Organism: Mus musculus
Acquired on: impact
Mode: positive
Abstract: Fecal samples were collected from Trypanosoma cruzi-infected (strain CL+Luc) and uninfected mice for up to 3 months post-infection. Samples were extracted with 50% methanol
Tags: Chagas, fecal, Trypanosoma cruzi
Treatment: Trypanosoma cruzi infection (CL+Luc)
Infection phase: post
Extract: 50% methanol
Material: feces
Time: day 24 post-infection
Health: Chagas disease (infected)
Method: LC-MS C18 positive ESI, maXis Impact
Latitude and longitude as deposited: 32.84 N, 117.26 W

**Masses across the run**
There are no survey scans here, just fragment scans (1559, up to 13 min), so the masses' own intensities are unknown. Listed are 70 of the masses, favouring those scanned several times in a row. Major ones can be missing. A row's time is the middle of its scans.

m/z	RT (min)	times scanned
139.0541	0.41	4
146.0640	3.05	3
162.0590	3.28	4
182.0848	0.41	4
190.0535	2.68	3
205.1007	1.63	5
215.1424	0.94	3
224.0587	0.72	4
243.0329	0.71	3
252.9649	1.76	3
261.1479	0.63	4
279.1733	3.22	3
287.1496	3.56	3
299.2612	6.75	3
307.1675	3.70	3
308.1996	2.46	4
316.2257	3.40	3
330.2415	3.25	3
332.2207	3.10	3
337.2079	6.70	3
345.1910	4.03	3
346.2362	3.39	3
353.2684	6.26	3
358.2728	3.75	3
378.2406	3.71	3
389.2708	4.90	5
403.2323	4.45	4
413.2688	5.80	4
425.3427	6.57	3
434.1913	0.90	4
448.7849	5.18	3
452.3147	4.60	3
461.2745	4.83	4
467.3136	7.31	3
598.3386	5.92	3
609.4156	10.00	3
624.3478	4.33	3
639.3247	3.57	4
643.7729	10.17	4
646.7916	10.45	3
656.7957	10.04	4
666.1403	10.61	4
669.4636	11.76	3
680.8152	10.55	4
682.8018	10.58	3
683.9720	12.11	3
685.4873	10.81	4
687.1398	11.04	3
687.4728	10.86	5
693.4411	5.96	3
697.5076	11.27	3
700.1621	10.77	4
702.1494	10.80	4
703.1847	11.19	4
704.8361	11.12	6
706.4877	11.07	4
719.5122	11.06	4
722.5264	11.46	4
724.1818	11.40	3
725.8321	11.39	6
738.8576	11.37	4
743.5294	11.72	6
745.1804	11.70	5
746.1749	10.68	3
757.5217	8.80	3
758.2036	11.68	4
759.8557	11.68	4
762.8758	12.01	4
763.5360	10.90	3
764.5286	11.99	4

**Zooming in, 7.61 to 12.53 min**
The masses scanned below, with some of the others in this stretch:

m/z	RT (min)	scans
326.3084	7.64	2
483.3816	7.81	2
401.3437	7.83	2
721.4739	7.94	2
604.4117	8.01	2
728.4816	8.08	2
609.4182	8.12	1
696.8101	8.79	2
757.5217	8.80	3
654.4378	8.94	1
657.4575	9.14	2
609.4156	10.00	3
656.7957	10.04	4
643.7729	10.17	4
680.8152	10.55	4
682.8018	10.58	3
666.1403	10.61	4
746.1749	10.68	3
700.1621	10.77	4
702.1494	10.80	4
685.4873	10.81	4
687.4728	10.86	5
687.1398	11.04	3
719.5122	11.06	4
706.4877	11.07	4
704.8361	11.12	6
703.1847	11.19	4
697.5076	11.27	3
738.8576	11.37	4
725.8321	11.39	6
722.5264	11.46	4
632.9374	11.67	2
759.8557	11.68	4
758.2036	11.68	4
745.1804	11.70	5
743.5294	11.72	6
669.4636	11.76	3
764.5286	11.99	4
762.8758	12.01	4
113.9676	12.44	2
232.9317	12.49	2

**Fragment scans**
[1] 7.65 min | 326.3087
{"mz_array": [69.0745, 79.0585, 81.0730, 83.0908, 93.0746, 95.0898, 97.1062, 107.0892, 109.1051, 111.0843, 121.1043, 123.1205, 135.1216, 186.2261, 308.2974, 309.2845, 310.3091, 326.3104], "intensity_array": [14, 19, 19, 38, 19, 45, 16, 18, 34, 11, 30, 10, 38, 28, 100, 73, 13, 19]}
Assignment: Ion formula probably C20H40NO2+. Much of the strong signal is not assigned to this ion.

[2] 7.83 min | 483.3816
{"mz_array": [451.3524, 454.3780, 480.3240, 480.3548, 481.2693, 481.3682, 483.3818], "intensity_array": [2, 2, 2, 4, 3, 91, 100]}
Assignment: Ion formula probably C30H52NaO3+. This scan alone may not settle the call.

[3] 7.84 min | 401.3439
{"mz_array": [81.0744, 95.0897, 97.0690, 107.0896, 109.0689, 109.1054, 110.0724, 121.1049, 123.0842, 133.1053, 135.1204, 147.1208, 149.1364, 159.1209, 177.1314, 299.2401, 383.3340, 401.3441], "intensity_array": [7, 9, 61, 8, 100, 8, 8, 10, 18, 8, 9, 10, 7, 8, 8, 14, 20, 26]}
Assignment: Likely formula C27H44O2 ([M+H]+, ion C27H45O2+). Much of the strong signal is not assigned to this ion.

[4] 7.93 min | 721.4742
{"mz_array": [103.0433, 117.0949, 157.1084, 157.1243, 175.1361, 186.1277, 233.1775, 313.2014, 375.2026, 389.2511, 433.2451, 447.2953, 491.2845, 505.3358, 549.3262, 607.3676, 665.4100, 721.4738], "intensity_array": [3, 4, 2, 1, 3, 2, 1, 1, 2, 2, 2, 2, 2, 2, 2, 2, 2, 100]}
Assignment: Neutral losses: C4H8 to 665.4100. No confident formula. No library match.

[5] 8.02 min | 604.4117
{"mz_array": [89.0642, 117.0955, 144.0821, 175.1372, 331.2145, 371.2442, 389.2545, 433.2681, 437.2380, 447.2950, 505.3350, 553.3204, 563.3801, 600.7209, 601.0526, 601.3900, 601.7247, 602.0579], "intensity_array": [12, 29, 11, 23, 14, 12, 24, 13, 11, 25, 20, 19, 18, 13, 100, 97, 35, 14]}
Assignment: Ion formula probably C28H62NO10S+. This spectrum alone may not be enough to confirm it.

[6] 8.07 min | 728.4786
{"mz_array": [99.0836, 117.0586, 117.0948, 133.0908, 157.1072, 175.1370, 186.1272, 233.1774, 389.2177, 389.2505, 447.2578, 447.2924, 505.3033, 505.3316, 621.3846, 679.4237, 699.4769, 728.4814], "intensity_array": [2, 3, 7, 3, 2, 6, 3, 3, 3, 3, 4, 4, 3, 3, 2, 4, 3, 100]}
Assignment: No confident formula. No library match.

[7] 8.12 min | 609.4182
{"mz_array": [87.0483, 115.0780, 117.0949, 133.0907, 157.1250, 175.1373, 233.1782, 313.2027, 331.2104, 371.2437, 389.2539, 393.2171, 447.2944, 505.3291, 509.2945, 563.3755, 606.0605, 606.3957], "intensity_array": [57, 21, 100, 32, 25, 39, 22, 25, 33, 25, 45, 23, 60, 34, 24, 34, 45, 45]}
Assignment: Neutral losses: C2H6O to 563.3755. No confident formula. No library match.

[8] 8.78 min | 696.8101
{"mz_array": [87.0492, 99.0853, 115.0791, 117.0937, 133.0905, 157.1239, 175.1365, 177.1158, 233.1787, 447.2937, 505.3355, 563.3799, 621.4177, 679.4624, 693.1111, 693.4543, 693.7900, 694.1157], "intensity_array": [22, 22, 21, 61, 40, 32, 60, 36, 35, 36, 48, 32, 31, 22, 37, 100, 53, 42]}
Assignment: No confident formula. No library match.

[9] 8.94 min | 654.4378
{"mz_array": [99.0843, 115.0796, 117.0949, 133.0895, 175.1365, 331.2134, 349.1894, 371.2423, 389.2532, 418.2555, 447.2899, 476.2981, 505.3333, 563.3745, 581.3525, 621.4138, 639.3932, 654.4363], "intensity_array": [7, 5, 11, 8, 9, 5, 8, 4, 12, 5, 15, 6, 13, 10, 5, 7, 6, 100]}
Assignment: Neutral losses: C3H9NO2 to 563.3745. No confident formula. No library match.

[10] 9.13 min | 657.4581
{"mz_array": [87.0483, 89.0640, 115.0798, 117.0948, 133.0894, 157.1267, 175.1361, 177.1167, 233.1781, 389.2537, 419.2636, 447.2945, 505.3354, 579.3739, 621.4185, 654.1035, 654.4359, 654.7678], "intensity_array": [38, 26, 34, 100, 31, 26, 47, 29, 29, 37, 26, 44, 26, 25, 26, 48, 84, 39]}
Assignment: Ion formula probably C34H66NaO10+. This spectrum alone may not be enough to confirm it. Much of the strong signal is not assigned to this ion.

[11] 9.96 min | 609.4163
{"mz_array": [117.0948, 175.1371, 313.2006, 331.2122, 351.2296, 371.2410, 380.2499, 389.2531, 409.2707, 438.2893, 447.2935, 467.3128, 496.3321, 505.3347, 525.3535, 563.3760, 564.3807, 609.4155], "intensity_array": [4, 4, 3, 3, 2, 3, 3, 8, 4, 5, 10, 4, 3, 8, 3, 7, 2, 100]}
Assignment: Neutral losses: C2H6O to 563.3760. No confident formula. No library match.

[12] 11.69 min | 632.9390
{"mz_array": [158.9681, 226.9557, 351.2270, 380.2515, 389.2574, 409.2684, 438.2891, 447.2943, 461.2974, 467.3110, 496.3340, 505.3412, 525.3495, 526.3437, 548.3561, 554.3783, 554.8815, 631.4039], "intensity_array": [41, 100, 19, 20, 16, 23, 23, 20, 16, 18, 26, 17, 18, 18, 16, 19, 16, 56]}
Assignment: Likely inorganic or metal-containing ion. This scan alone may not settle the call. (p = 0.66)

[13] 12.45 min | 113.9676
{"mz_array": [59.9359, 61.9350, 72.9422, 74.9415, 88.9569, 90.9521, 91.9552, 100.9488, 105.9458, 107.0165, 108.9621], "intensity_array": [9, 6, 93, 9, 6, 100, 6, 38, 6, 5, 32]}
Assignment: Likely inorganic or metal-containing ion. (p = 0.80)

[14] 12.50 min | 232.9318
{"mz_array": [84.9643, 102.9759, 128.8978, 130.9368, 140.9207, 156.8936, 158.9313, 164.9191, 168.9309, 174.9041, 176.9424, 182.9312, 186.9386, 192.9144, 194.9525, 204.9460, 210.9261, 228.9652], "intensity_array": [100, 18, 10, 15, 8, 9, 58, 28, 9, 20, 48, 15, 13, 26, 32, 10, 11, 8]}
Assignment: Likely inorganic or metal-containing ion. (p = 0.80)

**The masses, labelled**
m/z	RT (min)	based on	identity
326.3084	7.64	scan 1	tentatively C20H40NO2+ (the spectrum may be mixed)
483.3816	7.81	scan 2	tentatively C30H52NaO3+
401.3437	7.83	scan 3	probably C27H44O2 [M+H]+ (the spectrum may be mixed)
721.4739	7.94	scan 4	unknown
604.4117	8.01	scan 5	tentatively C28H62NO10S+
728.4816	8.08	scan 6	unknown
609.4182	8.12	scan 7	unknown
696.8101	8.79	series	likely an ethoxylated polymer, one of a series with steps of C2H4O
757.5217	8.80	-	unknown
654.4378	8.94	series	likely an ethoxylated polymer, one of a series with steps of C2H4O
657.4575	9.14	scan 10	tentatively C34H66NaO10+ (the spectrum may be mixed), in a PEG-type series, so probably a contaminant
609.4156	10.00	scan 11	unknown
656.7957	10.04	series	likely an ethoxylated polymer, one of a series with steps of C2H4O
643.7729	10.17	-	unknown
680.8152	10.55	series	likely an ethoxylated polymer, one of a series with steps of C2H4O
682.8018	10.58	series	likely an ethoxylated polymer, one of a series with steps of C2H4O
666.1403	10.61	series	likely an ethoxylated polymer, one of a series with steps of C2H4O
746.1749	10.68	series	likely an ethoxylated polymer, one of a series with steps of C2H4O
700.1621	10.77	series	likely an ethoxylated polymer, one of a series with steps of C2H4O
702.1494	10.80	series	likely an ethoxylated polymer, one of a series with steps of C2H4O
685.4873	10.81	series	likely an ethoxylated polymer, one of a series with steps of C2H4O
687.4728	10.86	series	likely an ethoxylated polymer, one of a series with steps of C2H4O
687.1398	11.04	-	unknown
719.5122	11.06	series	likely an ethoxylated polymer, one of a series with steps of C2H4O
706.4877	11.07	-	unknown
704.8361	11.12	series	likely an ethoxylated polymer, one of a series with steps of C2H4O
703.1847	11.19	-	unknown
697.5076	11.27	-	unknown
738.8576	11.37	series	likely an ethoxylated polymer, one of a series with steps of C2H4O
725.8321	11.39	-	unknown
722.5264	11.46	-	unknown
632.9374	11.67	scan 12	probably an inorganic or metal-containing ion
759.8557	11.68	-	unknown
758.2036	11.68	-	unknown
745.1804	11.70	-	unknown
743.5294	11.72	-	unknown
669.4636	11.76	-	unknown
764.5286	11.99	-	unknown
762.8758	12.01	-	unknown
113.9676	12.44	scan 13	probably an inorganic or metal-containing ion
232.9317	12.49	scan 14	probably an inorganic or metal-containing ion